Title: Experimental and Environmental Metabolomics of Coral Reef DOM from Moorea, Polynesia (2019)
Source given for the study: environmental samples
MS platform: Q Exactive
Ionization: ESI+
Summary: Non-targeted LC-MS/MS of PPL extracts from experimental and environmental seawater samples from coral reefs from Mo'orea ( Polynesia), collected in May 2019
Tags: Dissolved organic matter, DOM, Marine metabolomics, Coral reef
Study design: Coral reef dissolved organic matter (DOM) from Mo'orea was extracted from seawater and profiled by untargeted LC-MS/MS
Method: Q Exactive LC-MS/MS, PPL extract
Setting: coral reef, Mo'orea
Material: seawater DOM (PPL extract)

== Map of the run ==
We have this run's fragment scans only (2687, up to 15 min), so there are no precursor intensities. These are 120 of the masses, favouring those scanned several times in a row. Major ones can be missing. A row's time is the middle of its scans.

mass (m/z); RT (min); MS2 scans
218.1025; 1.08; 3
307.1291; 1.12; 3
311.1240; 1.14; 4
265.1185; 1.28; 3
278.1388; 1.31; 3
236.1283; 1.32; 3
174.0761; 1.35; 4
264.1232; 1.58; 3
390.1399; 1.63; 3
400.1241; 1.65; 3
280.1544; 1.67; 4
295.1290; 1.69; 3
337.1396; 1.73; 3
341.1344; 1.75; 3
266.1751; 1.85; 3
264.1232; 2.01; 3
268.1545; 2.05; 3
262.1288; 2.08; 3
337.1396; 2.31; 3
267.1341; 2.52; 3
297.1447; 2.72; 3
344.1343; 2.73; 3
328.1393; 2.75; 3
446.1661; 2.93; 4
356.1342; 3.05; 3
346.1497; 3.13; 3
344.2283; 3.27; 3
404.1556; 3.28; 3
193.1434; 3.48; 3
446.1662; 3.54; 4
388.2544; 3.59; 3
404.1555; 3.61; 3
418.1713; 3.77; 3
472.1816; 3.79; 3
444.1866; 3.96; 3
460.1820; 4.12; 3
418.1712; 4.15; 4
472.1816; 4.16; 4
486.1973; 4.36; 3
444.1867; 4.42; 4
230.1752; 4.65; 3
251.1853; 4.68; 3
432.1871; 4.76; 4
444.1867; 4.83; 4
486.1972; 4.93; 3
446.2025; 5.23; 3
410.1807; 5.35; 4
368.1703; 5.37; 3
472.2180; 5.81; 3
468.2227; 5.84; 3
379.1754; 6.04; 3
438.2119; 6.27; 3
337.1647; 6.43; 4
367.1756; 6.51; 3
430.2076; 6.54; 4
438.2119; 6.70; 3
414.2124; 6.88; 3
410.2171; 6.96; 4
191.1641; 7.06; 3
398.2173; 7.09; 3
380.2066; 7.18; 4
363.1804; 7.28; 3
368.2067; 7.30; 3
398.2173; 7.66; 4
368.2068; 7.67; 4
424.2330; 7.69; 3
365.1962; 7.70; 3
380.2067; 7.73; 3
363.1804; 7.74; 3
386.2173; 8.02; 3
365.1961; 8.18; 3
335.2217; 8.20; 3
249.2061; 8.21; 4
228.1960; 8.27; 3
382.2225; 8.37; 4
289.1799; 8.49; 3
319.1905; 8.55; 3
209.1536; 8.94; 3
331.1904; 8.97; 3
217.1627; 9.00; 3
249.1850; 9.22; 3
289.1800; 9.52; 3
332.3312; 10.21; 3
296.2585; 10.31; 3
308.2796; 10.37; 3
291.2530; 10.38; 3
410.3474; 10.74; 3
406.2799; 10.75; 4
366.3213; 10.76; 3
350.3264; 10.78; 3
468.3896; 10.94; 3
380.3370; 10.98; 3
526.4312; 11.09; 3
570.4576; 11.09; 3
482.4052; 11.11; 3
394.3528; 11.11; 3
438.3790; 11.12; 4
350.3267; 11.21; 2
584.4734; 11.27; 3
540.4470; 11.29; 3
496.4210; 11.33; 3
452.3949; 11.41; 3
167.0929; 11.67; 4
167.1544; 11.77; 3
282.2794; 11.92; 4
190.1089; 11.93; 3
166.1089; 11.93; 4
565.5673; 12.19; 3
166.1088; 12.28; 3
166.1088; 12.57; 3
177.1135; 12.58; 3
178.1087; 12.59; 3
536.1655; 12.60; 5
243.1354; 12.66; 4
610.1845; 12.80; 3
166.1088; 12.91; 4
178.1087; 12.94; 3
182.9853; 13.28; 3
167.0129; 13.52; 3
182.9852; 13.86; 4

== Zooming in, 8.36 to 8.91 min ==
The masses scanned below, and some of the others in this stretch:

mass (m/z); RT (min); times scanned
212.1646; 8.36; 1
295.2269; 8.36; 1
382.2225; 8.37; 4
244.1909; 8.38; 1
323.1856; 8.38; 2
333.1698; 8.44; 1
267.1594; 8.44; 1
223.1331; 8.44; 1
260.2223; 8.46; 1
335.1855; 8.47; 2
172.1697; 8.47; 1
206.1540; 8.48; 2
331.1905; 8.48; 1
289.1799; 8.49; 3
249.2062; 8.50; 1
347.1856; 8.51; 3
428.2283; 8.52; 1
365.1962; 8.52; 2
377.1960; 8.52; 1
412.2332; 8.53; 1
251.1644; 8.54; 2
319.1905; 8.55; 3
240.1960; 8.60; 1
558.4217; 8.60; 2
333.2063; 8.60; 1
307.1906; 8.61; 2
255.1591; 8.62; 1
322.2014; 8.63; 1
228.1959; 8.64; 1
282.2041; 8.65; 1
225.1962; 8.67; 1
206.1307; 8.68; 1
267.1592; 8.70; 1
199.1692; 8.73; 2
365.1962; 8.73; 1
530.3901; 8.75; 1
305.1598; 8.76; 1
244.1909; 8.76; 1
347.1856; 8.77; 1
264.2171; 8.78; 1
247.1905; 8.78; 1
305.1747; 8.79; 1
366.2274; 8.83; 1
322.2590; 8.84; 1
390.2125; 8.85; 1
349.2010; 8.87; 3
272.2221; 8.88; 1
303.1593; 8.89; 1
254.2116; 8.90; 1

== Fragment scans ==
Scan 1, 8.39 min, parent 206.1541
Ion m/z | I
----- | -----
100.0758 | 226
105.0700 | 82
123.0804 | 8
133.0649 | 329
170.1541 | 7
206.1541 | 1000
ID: Ion formula C13H20NO+; adduct and structure open. Confidence 1.00.
Annotated peaks:
- 206.1541 = C13H20NO+ precursor
- 133.0649 = C9H9O+
- 105.0700 = C8H9+
- 100.0758 = C5H10NO+

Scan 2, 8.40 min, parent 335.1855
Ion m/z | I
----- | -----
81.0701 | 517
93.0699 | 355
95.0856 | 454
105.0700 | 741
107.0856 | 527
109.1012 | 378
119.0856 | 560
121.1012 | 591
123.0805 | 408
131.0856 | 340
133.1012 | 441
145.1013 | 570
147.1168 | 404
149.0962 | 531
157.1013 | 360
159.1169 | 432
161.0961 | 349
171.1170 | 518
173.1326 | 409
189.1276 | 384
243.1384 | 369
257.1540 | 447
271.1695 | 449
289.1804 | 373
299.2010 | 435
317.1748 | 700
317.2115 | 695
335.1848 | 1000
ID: Ion formula C19H27O5+; adduct and structure open. Confidence 1.00.
Annotated peaks:
- 335.1848 = C19H27O5+ precursor
- 317.1748 = C19H25O4+
- 289.1804 = C18H25O3+
- 271.1695 = C18H23O2+
- 257.1540 = C17H21O2+
- 243.1384 = C16H19O2+
- 189.1276 = C13H17O+
- 173.1326 = C13H17+
- 171.1170 = C13H15+
- 161.0961 = C11H13O+
- 159.1169 = C12H15+
- 157.1013 = C12H13+
- 149.0962 = C10H13O+
- 147.1168 = C11H15+
- 145.1013 = C11H13+
- 133.1012 = C10H13+
- 131.0856 = C10H11+
- 123.0805 = C8H11O+
- 121.1012 = C9H13+
- 119.0856 = C9H11+
- 109.1012 = C8H13+
- 107.0856 = C8H11+
- 105.0700 = C8H9+
- 95.0856 = C7H11+
- 93.0699 = C7H9+
- 81.0701 = C6H9+

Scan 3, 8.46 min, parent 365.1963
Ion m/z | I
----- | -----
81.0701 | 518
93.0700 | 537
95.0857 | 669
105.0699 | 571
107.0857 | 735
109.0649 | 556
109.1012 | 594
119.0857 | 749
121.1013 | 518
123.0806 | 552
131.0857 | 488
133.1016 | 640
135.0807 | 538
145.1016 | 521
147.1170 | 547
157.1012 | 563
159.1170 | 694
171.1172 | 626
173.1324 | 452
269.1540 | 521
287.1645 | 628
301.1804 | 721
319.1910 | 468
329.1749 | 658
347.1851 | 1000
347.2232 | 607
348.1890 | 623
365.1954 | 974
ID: Ion formula C20H29O6+; adduct and structure open. Confidence 1.00.
Annotated peaks:
- 365.1954 = C20H29O6+ precursor
- 347.1851 = C20H27O5+
- 329.1749 = C20H25O4+
- 319.1910 = C19H27O4+
- 301.1804 = C19H25O3+
- 287.1645 = C18H23O3+
- 269.1540 = C18H21O2+
- 173.1324 = C13H17+
- 171.1172 = C13H15+
- 159.1170 = C12H15+
- 157.1012 = C12H13+
- 147.1170 = C11H15+
- 145.1016 = C11H13+
- 135.0807 = C9H11O+
- 133.1016 = C10H13+
- 131.0857 = C10H11+
- 123.0806 = C8H11O+
- 121.1013 = C9H13+
- 119.0857 = C9H11+
- 109.1012 = C8H13+
- 109.0649 = C7H9O+
- 107.0857 = C8H11+
- 105.0699 = C8H9+
- 95.0857 = C7H11+
- 93.0700 = C7H9+
- 81.0701 = C6H9+

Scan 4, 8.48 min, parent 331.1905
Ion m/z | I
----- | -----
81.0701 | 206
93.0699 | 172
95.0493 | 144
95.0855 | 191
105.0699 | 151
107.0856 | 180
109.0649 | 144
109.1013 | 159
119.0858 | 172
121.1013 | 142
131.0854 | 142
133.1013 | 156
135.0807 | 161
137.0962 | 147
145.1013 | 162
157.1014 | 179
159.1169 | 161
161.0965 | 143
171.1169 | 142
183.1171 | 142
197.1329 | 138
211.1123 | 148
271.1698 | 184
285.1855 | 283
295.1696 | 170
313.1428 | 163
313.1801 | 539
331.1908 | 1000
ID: Ion formula C20H27O4+; adduct and structure open. Confidence 1.00.
Annotated peaks:
- 331.1908 = C20H27O4+ precursor
- 313.1801 = C20H25O3+
- 295.1696 = C20H23O2+
- 285.1855 = C19H25O2+
- 271.1698 = C18H23O2+
- 211.1123 = C15H15O+
- 197.1329 = C15H17+
- 183.1171 = C14H15+
- 171.1169 = C13H15+
- 161.0965 = C11H13O+
- 159.1169 = C12H15+
- 157.1014 = C12H13+
- 145.1013 = C11H13+
- 137.0962 = C9H13O+
- 135.0807 = C9H11O+
- 133.1013 = C10H13+
- 131.0854 = C10H11+
- 121.1013 = C9H13+
- 119.0858 = C9H11+
- 109.1013 = C8H13+
- 109.0649 = C7H9O+
- 107.0856 = C8H11+
- 105.0699 = C8H9+
- 95.0855 = C7H11+
- 95.0493 = C6H7O+
- 93.0699 = C7H9+
- 81.0701 = C6H9+

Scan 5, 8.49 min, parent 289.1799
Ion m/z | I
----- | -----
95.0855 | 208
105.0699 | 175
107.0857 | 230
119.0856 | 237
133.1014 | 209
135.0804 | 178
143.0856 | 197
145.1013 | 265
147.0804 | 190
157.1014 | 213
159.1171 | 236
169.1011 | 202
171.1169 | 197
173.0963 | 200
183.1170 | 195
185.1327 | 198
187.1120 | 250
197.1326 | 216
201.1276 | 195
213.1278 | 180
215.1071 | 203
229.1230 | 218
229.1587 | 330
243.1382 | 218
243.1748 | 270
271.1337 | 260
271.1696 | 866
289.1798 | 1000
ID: Ion formula C18H25O3+; adduct and structure open. Confidence 1.00.
Annotated peaks:
- 289.1798 = C18H25O3+ precursor
- 271.1696 = C18H23O2+
- 243.1748 = C17H23O+
- 243.1382 = C16H19O2+
- 229.1587 = C16H21O+
- 229.1230 = C15H17O2+
- 215.1071 = C14H15O2+
- 213.1278 = C15H17O+
- 201.1276 = C14H17O+
- 197.1326 = C15H17+
- 187.1120 = C13H15O+
- 185.1327 = C14H17+
- 183.1170 = C14H15+
- 173.0963 = C12H13O+
- 171.1169 = C13H15+
- 169.1011 = C13H13+
- 159.1171 = C12H15+
- 157.1014 = C12H13+
- 147.0804 = C10H11O+
- 145.1013 = C11H13+
- 143.0856 = C11H11+
- 135.0804 = C9H11O+
- 133.1014 = C10H13+
- 119.0856 = C9H11+
- 107.0857 = C8H11+
- 105.0699 = C8H9+
- 95.0855 = C7H11+

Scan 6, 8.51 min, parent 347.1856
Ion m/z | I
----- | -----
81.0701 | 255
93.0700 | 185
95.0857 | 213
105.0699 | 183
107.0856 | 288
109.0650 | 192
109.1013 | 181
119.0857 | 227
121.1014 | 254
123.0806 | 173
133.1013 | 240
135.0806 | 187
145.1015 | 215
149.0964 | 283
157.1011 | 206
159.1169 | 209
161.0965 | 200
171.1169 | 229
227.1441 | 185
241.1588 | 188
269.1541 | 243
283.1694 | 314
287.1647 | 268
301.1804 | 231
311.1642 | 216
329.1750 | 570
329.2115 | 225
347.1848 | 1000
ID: Ion formula C20H27O5+; adduct and structure open. Confidence 1.00.
Annotated peaks:
- 347.1848 = C20H27O5+ precursor
- 329.1750 = C20H25O4+
- 311.1642 = C20H23O3+
- 301.1804 = C19H25O3+
- 287.1647 = C18H23O3+
- 283.1694 = C19H23O2+
- 269.1541 = C18H21O2+
- 241.1588 = C17H21O+
- 227.1441 = C16H19O+
- 171.1169 = C13H15+
- 161.0965 = C11H13O+
- 159.1169 = C12H15+
- 157.1011 = C12H13+
- 149.0964 = C10H13O+
- 145.1015 = C11H13+
- 135.0806 = C9H11O+
- 133.1013 = C10H13+
- 123.0806 = C8H11O+
- 121.1014 = C9H13+
- 119.0857 = C9H11+
- 109.1013 = C8H13+
- 109.0650 = C7H9O+
- 107.0856 = C8H11+
- 105.0699 = C8H9+
- 95.0857 = C7H11+
- 93.0700 = C7H9+
- 81.0701 = C6H9+

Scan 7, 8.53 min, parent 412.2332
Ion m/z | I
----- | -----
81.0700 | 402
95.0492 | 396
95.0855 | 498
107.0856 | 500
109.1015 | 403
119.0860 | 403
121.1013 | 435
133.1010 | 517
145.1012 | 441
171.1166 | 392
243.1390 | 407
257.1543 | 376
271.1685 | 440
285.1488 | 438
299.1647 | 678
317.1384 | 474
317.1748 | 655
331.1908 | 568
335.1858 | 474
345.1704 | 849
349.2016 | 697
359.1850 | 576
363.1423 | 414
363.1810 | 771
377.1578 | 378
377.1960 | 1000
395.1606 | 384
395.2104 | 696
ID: C21H34NO7+; most likely C21H30O7 as [M+NH4]+. No structure assigned. Confidence 0.99.
Annotated peaks:
- 377.1960 = C21H29O6+
- 363.1810 = C20H27O6+
- 359.1850 = C21H27O5+
- 349.2016 = C20H29O5+
- 345.1704 = C20H25O5+
- 335.1858 = C19H27O5+
- 331.1908 = C20H27O4+
- 317.1748 = C19H25O4+
- 317.1384 = C18H21O5+
- 299.1647 = C19H23O3+
- 285.1488 = C18H21O3+
- 271.1685 = C18H23O2+
- 171.1166 = C13H15+
- 145.1012 = C11H13+
- 133.1010 = C10H13+
- 121.1013 = C9H13+
- 119.0860 = C9H11+
- 109.1015 = C8H13+
- 107.0856 = C8H11+
- 95.0855 = C7H11+
- 95.0492 = C6H7O+
- 81.0700 = C6H9+

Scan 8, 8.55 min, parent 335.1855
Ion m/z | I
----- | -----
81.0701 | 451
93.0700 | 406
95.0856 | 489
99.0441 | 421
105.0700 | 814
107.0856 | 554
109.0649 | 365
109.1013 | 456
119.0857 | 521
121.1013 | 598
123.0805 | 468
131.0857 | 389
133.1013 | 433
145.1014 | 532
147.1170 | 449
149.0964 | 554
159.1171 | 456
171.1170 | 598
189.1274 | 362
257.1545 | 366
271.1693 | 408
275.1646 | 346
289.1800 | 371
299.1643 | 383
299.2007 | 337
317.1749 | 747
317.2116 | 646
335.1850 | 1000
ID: Ion formula C19H27O5+; adduct and structure open. Confidence 1.00.
Annotated peaks:
- 335.1850 = C19H27O5+ precursor
- 317.1749 = C19H25O4+
- 299.1643 = C19H23O3+
- 289.1800 = C18H25O3+
- 275.1646 = C17H23O3+
- 271.1693 = C18H23O2+
- 257.1545 = C17H21O2+
- 189.1274 = C13H17O+
- 171.1170 = C13H15+
- 159.1171 = C12H15+
- 149.0964 = C10H13O+
- 147.1170 = C11H15+
- 145.1014 = C11H13+
- 133.1013 = C10H13+
- 131.0857 = C10H11+
- 123.0805 = C8H11O+
- 121.1013 = C9H13+
- 119.0857 = C9H11+
- 109.1013 = C8H13+
- 109.0649 = C7H9O+
- 107.0856 = C8H11+
- 105.0700 = C8H9+
- 99.0441 = C5H7O2+
- 95.0856 = C7H11+
- 93.0700 = C7H9+
- 81.0701 = C6H9+

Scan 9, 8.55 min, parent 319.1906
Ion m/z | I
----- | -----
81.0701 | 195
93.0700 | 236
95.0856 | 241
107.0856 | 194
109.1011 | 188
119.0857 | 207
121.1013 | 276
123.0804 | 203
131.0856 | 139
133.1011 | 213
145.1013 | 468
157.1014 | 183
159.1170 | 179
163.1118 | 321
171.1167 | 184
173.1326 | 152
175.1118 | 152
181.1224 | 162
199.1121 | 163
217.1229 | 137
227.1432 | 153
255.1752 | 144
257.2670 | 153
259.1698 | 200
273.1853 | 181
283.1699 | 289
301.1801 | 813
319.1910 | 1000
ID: Ion formula C19H27O4+; adduct and structure open. Confidence 1.00.
Annotated peaks:
- 319.1910 = C19H27O4+ precursor
- 301.1801 = C19H25O3+
- 283.1699 = C19H23O2+
- 273.1853 = C18H25O2+
- 259.1698 = C17H23O2+
- 255.1752 = C18H23O+
- 227.1432 = C16H19O+
- 217.1229 = C14H17O2+
- 199.1121 = C14H15O+
- 181.1224 = C11H17O2+
- 175.1118 = C12H15O+
- 173.1326 = C13H17+
- 171.1167 = C13H15+
- 163.1118 = C11H15O+
- 159.1170 = C12H15+
- 157.1014 = C12H13+
- 145.1013 = C11H13+
- 133.1011 = C10H13+
- 131.0856 = C10H11+
- 123.0804 = C8H11O+
- 121.1013 = C9H13+
- 119.0857 = C9H11+
- 109.1011 = C8H13+
- 107.0856 = C8H11+
- 95.0856 = C7H11+
- 93.0700 = C7H9+
- 81.0701 = C6H9+

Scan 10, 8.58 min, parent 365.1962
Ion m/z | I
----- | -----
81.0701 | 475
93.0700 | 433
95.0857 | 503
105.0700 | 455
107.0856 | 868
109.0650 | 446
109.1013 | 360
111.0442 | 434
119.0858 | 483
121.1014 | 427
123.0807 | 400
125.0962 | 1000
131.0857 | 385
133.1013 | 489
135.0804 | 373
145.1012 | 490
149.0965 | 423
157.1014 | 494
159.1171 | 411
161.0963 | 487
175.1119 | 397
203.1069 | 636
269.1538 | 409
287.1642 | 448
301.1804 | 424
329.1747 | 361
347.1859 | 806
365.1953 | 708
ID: Ion formula C20H29O6+; adduct and structure open. Confidence 1.00.
Annotated peaks:
- 365.1953 = C20H29O6+ precursor
- 347.1859 = C20H27O5+
- 329.1747 = C20H25O4+
- 301.1804 = C19H25O3+
- 287.1642 = C18H23O3+
- 269.1538 = C18H21O2+
- 203.1069 = C13H15O2+
- 175.1119 = C12H15O+
- 161.0963 = C11H13O+
- 159.1171 = C12H15+
- 157.1014 = C12H13+
- 149.0965 = C10H13O+
- 145.1012 = C11H13+
- 135.0804 = C9H11O+
- 133.1013 = C10H13+
- 131.0857 = C10H11+
- 125.0962 = C8H13O+
- 123.0807 = C8H11O+
- 121.1014 = C9H13+
- 119.0858 = C9H11+
- 111.0442 = C6H7O2+
- 109.1013 = C8H13+
- 109.0650 = C7H9O+
- 107.0856 = C8H11+
- 105.0700 = C8H9+
- 95.0857 = C7H11+
- 93.0700 = C7H9+
- 81.0701 = C6H9+

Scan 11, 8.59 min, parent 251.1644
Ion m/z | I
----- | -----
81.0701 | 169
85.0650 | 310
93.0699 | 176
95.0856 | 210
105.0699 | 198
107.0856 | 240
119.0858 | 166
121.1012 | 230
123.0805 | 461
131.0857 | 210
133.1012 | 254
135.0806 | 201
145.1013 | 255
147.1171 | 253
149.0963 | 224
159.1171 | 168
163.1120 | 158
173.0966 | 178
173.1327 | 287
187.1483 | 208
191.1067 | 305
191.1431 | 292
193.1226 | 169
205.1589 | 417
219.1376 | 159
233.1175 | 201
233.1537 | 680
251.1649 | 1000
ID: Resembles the [M+H-H2O]+ spectrum of Walleminone (C=C1CC(O)C(O)C(C)C(=O)CC2C1CC2(C)C, m/z 235.1693); the precursor differs by +O. (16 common, 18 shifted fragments) That gives C15H23O3+. The scaffold is a hypothesis.
Annotated peaks:
- 251.1649 = C15H23O3+ precursor
- 233.1537 = C15H21O2+
- 205.1589 = C14H21O+
- 193.1226 = C12H17O2+
- 191.1431 = C13H19O+
- 191.1067 = C12H15O2+
- 173.1327 = C13H17+
- 173.0966 = C12H13O+
- 163.1120 = C11H15O+
- 159.1171 = C12H15+
- 149.0963 = C10H13O+
- 147.1171 = C11H15+
- 145.1013 = C11H13+
- 135.0806 = C9H11O+
- 133.1012 = C10H13+
- 131.0857 = C10H11+
- 123.0805 = C8H11O+
- 121.1012 = C9H13+
- 119.0858 = C9H11+
- 107.0856 = C8H11+
- 105.0699 = C8H9+
- 95.0856 = C7H11+
- 93.0699 = C7H9+
- 85.0650 = C5H9O+
- 81.0701 = C6H9+

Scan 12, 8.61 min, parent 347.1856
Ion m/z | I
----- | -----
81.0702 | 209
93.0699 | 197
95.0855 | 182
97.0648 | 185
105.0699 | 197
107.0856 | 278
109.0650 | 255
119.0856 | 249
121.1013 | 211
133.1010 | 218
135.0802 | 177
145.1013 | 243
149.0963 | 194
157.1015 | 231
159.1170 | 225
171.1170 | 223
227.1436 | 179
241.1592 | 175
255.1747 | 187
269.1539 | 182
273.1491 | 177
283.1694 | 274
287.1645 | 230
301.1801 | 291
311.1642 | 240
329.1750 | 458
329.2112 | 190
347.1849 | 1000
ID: Ion formula C20H27O5+; adduct and structure open. Confidence 0.99.
Annotated peaks:
- 347.1849 = C20H27O5+ precursor
- 329.1750 = C20H25O4+
- 311.1642 = C20H23O3+
- 301.1801 = C19H25O3+
- 287.1645 = C18H23O3+
- 283.1694 = C19H23O2+
- 273.1491 = C17H21O3+
- 269.1539 = C18H21O2+
- 255.1747 = C18H23O+
- 241.1592 = C17H21O+
- 227.1436 = C16H19O+
- 171.1170 = C13H15+
- 159.1170 = C12H15+
- 157.1015 = C12H13+
- 149.0963 = C10H13O+
- 145.1013 = C11H13+
- 135.0802 = C9H11O+
- 133.1010 = C10H13+
- 121.1013 = C9H13+
- 119.0856 = C9H11+
- 109.0650 = C7H9O+
- 107.0856 = C8H11+
- 105.0699 = C8H9+
- 97.0648 = C6H9O+
- 95.0855 = C7H11+
- 93.0699 = C7H9+
- 81.0702 = C6H9+

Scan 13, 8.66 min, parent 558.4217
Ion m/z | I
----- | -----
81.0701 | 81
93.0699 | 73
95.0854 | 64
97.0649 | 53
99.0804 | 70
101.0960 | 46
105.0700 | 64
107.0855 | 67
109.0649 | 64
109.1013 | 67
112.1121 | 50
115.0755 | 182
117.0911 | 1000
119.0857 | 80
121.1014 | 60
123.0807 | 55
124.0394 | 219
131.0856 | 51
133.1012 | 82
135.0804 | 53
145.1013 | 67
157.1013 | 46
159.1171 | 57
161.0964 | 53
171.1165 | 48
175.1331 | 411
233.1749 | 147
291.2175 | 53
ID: Ion formula C27H60NO10+; adduct and structure open. Confidence 0.99.
Annotated peaks:
- 291.2175 = C15H31O5+
- 233.1749 = C12H25O4+
- 175.1331 = C9H19O3+
- 171.1165 = C13H15+
- 161.0964 = C11H13O+
- 159.1171 = C12H15+
- 157.1013 = C12H13+
- 145.1013 = C11H13+
- 135.0804 = C9H11O+
- 133.1012 = C10H13+
- 131.0856 = C10H11+
- 123.0807 = C8H11O+
- 121.1014 = C9H13+
- 119.0857 = C9H11+
- 117.0911 = C6H13O2+
- 115.0755 = C6H11O2+
- 109.1013 = C8H13+
- 109.0649 = C7H9O+
- 107.0855 = C8H11+
- 105.0700 = C8H9+
- 101.0960 = C6H13O+
- 99.0804 = C6H11O+
- 97.0649 = C6H9O+
- 95.0854 = C7H11+
- 93.0699 = C7H9+
- 81.0701 = C6H9+

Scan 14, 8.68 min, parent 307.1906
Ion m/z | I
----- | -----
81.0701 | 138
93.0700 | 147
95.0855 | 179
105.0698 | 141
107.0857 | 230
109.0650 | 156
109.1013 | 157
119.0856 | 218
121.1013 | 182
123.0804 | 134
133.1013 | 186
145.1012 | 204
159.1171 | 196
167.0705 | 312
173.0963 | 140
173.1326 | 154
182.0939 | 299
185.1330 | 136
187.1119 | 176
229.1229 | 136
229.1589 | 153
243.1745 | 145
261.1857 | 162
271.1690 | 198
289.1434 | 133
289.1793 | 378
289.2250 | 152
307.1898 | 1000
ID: Ion formula C18H27O4+; adduct and structure open. Confidence 1.00.
Annotated peaks:
- 307.1898 = C18H27O4+ precursor
- 289.1793 = C18H25O3+
- 271.1690 = C18H23O2+
- 261.1857 = C17H25O2+
- 243.1745 = C17H23O+
- 229.1589 = C16H21O+
- 229.1229 = C15H17O2+
- 187.1119 = C13H15O+
- 185.1330 = C14H17+
- 182.0939 = C10H14O3+•
- 173.1326 = C13H17+
- 173.0963 = C12H13O+
- 167.0705 = C9H11O3+
- 159.1171 = C12H15+
- 145.1012 = C11H13+
- 133.1013 = C10H13+
- 123.0804 = C8H11O+
- 121.1013 = C9H13+
- 119.0856 = C9H11+
- 109.1013 = C8H13+
- 109.0650 = C7H9O+
- 107.0857 = C8H11+
- 105.0698 = C8H9+
- 95.0855 = C7H11+
- 93.0700 = C7H9+
- 81.0701 = C6H9+

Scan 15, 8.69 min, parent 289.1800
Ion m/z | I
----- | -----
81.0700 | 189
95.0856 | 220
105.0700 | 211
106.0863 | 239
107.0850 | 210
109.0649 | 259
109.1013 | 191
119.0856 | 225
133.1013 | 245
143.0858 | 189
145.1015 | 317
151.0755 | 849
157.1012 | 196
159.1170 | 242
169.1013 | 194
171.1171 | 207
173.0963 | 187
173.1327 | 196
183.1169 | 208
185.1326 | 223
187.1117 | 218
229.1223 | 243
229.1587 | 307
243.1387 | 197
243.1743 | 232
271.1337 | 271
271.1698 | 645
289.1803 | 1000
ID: Ion formula C18H25O3+; adduct and structure open. Confidence 1.00.
Annotated peaks:
- 289.1803 = C18H25O3+ precursor
- 271.1698 = C18H23O2+
- 243.1743 = C17H23O+
- 243.1387 = C16H19O2+
- 229.1587 = C16H21O+
- 229.1223 = C15H17O2+
- 187.1117 = C13H15O+
- 185.1326 = C14H17+
- 183.1169 = C14H15+
- 173.1327 = C13H17+
- 173.0963 = C12H13O+
- 171.1171 = C13H15+
- 169.1013 = C13H13+
- 159.1170 = C12H15+
- 157.1012 = C12H13+
- 151.0755 = C9H11O2+
- 145.1015 = C11H13+
- 143.0858 = C11H11+
- 133.1013 = C10H13+
- 119.0856 = C9H11+
- 109.1013 = C8H13+
- 109.0649 = C7H9O+
- 107.0850 = C8H11+
- 105.0700 = C8H9+
- 95.0856 = C7H11+
- 81.0700 = C6H9+

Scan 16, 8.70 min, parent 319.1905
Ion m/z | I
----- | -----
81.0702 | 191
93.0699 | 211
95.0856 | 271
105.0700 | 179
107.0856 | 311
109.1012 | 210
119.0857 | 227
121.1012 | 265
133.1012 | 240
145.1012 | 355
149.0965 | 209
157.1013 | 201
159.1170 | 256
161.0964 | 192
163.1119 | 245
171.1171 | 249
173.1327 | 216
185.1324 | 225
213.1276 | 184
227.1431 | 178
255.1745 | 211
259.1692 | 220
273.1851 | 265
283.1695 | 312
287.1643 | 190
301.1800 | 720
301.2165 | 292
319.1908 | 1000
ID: Ion formula C19H27O4+; adduct and structure open. Confidence 1.00.
Annotated peaks:
- 319.1908 = C19H27O4+ precursor
- 301.1800 = C19H25O3+
- 287.1643 = C18H23O3+
- 283.1695 = C19H23O2+
- 273.1851 = C18H25O2+
- 259.1692 = C17H23O2+
- 255.1745 = C18H23O+
- 227.1431 = C16H19O+
- 213.1276 = C15H17O+
- 185.1324 = C14H17+
- 173.1327 = C13H17+
- 171.1171 = C13H15+
- 163.1119 = C11H15O+
- 161.0964 = C11H13O+
- 159.1170 = C12H15+
- 157.1013 = C12H13+
- 149.0965 = C10H13O+
- 145.1012 = C11H13+
- 133.1012 = C10H13+
- 121.1012 = C9H13+
- 119.0857 = C9H11+
- 109.1012 = C8H13+
- 107.0856 = C8H11+
- 105.0700 = C8H9+
- 95.0856 = C7H11+
- 93.0699 = C7H9+
- 81.0702 = C6H9+

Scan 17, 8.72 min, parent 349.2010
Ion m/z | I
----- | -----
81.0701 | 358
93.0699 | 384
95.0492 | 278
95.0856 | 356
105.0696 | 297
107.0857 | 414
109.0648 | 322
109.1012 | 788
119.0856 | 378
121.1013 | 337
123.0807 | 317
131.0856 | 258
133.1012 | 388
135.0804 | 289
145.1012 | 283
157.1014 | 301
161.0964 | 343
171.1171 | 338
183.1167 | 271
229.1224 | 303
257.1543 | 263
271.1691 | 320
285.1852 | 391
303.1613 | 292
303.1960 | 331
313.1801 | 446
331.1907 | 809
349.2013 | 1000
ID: C20H29O5+; most likely C20H28O5 as [M+H]+. No structure assigned. Confidence 0.89.
Annotated peaks:
- 349.2013 = C20H29O5+ precursor
- 331.1907 = C20H27O4+
- 313.1801 = C20H25O3+
- 303.1960 = C19H27O3+
- 285.1852 = C19H25O2+
- 271.1691 = C18H23O2+
- 257.1543 = C17H21O2+
- 229.1224 = C15H17O2+
- 183.1167 = C14H15+
- 171.1171 = C13H15+
- 161.0964 = C11H13O+
- 157.1014 = C12H13+
- 145.1012 = C11H13+
- 135.0804 = C9H11O+
- 133.1012 = C10H13+
- 131.0856 = C10H11+
- 123.0807 = C8H11O+
- 121.1013 = C9H13+
- 119.0856 = C9H11+
- 109.1012 = C8H13+
- 109.0648 = C7H9O+
- 107.0857 = C8H11+
- 105.0696 = C8H9+
- 95.0856 = C7H11+
- 95.0492 = C6H7O+
- 93.0699 = C7H9+
- 81.0701 = C6H9+

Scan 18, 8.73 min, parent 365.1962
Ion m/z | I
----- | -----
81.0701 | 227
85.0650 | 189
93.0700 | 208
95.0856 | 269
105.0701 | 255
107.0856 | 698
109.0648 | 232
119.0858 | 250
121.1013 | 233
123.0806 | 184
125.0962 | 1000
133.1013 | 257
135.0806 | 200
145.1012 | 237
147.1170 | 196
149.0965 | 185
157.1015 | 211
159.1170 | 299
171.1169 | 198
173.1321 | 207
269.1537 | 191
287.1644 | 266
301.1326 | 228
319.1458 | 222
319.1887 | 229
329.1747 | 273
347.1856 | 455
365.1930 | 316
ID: C20H29O6+; most likely C20H28O6 as [M+H]+. No structure assigned. Confidence 0.86.
Annotated peaks:
- 365.1930 = C20H29O6+ precursor
- 347.1856 = C20H27O5+
- 329.1747 = C20H25O4+
- 287.1644 = C18H23O3+
- 269.1537 = C18H21O2+
- 173.1321 = C13H17+
- 171.1169 = C13H15+
- 159.1170 = C12H15+
- 157.1015 = C12H13+
- 149.0965 = C10H13O+
- 147.1170 = C11H15+
- 145.1012 = C11H13+
- 135.0806 = C9H11O+
- 133.1013 = C10H13+
- 125.0962 = C8H13O+
- 123.0806 = C8H11O+
- 121.1013 = C9H13+
- 119.0858 = C9H11+
- 109.0648 = C7H9O+
- 107.0856 = C8H11+
- 105.0701 = C8H9+
- 95.0856 = C7H11+
- 93.0700 = C7H9+
- 85.0650 = C5H9O+
- 81.0701 = C6H9+

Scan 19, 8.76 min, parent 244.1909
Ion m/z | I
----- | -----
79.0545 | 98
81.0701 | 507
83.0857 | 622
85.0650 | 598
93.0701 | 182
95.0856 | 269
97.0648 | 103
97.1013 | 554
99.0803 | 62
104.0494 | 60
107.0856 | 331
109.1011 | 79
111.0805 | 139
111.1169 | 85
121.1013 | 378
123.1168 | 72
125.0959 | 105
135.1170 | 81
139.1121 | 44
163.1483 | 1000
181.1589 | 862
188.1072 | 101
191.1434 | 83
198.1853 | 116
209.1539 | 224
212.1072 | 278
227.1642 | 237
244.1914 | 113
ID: Ion formula C13H26NO3+; adduct and structure open. Confidence 1.00.
Annotated peaks:
- 244.1914 = C13H26NO3+ precursor
- 227.1642 = C13H23O3+
- 209.1539 = C13H21O2+
- 198.1853 = C12H24NO+
- 191.1434 = C13H19O+
- 181.1589 = C12H21O+
- 163.1483 = C12H19+
- 139.1121 = C9H15O+
- 135.1170 = C10H15+
- 125.0959 = C8H13O+
- 123.1168 = C9H15+
- 121.1013 = C9H13+
- 111.1169 = C8H15+
- 111.0805 = C7H11O+
- 109.1011 = C8H13+
- 107.0856 = C8H11+
- 104.0494 = C7H6N+
- 99.0803 = C6H11O+
- 97.1013 = C7H13+
- 97.0648 = C6H9O+
- 95.0856 = C7H11+
- 93.0701 = C7H9+
- 85.0650 = C5H9O+
- 83.0857 = C6H11+
- 81.0701 = C6H9+
- 79.0545 = C6H7+

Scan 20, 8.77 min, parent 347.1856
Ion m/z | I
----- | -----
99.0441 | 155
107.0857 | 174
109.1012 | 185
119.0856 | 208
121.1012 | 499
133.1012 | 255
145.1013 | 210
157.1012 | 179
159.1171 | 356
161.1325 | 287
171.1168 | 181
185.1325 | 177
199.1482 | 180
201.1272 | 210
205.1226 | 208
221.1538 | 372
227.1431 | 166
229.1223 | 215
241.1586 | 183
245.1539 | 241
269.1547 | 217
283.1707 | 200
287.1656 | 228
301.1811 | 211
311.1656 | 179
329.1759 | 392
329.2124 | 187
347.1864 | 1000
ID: Ion formula C20H27O5+; adduct and structure open. Confidence 1.00.
Annotated peaks:
- 347.1864 = C20H27O5+ precursor
- 329.1759 = C20H25O4+
- 269.1547 = C18H21O2+
- 245.1539 = C16H21O2+
- 241.1586 = C17H21O+
- 229.1223 = C15H17O2+
- 227.1431 = C16H19O+
- 221.1538 = C14H21O2+
- 205.1226 = C13H17O2+
- 201.1272 = C14H17O+
- 199.1482 = C15H19+
- 185.1325 = C14H17+
- 171.1168 = C13H15+
- 161.1325 = C12H17+
- 159.1171 = C12H15+
- 157.1012 = C12H13+
- 145.1013 = C11H13+
- 133.1012 = C10H13+
- 121.1012 = C9H13+
- 119.0856 = C9H11+
- 109.1012 = C8H13+
- 107.0857 = C8H11+
- 99.0441 = C5H7O2+

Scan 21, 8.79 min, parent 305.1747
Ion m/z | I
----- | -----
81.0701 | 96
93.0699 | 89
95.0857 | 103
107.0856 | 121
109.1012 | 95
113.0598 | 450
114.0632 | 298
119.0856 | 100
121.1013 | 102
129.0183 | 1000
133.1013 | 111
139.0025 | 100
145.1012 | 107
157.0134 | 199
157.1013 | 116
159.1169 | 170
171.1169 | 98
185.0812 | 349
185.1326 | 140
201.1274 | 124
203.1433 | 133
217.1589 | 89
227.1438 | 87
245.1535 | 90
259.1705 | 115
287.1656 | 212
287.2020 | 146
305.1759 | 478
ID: Ion formula C18H25O4+; adduct and structure open. Confidence 0.99.
Annotated peaks:
- 305.1759 = C18H25O4+ precursor
- 245.1535 = C16H21O2+
- 227.1438 = C16H19O+
- 217.1589 = C15H21O+
- 203.1433 = C14H19O+
- 201.1274 = C14H17O+
- 185.1326 = C14H17+
- 185.0812 = C9H13O4+
- 171.1169 = C13H15+
- 159.1169 = C12H15+
- 157.1013 = C12H13+
- 145.1012 = C11H13+
- 133.1013 = C10H13+
- 129.0183 = C5H5O4+
- 121.1013 = C9H13+
- 119.0856 = C9H11+
- 113.0598 = C6H9O2+
- 109.1012 = C8H13+
- 107.0856 = C8H11+
- 95.0857 = C7H11+
- 93.0699 = C7H9+
- 81.0701 = C6H9+

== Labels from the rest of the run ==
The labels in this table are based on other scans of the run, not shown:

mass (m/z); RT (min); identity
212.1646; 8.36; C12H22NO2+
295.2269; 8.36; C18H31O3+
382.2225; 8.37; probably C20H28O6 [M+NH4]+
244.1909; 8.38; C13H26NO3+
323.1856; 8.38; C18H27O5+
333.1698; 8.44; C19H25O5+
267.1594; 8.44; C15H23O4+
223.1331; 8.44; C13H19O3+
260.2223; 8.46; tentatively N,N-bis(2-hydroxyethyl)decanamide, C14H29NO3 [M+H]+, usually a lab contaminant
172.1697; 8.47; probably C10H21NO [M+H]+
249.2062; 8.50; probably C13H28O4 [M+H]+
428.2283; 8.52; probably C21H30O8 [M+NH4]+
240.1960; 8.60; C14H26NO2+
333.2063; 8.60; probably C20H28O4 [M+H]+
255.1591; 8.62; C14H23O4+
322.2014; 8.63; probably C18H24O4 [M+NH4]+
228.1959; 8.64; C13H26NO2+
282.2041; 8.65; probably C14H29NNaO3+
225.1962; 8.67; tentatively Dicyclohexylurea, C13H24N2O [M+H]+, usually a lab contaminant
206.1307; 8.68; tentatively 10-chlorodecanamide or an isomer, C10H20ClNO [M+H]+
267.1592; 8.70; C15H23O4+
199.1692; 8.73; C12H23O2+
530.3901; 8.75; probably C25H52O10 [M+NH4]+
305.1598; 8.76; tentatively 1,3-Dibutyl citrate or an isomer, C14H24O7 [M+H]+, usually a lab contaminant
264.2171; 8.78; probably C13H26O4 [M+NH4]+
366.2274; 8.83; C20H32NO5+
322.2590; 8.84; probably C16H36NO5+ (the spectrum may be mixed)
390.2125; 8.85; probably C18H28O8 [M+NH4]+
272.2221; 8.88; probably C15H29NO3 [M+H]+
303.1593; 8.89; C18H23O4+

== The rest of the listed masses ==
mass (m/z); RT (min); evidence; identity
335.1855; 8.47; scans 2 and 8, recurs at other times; C19H27O5+ (perhaps background, or a peak's tail)
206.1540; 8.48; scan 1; C13H20NO+
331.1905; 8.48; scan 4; C20H27O4+
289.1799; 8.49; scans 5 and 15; C18H25O3+
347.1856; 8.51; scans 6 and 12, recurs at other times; C20H27O5+ (perhaps background, or a peak's tail)
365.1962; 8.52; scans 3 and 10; C20H29O6+
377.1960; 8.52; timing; probably [M+H-H2O]+ of the molecule that gives 412.2332 (C21H30O7)
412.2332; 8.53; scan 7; probably C21H30O7 [M+NH4]+
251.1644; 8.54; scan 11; C15H23O3+
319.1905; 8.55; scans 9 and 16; C19H27O4+
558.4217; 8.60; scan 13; C27H60NO10+
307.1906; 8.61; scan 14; C18H27O4+
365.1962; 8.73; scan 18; probably C20H28O6 [M+H]+
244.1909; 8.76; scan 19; C13H26NO3+
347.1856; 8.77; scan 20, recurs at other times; C20H27O5+ (perhaps background, or a peak's tail)
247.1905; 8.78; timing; probably [M+H]+ of the molecule that gives 264.2171 (C13H26O4)
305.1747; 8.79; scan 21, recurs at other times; C18H25O4+ (perhaps background, or a peak's tail)
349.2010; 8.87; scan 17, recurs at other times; probably C20H28O5 [M+H]+ (perhaps background, or a peak's tail)
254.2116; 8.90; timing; probably [M+H-H2O]+ of the molecule that gives 272.2221 (C15H29NO3)

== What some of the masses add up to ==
- At 8.53 min, 2 masses probably come from one molecule, C21H30O7: 412.2332 [M+NH4]+ and 377.1960 [M+H-H2O]+.
- At 8.78 min, 2 masses probably come from one molecule, C13H26O4: 264.2171 [M+NH4]+ and 247.1905 [M+H]+.
- At 8.88 min, 2 masses probably come from one molecule, C15H29NO3: 272.2221 [M+H]+ and 254.2116 [M+H-H2O]+.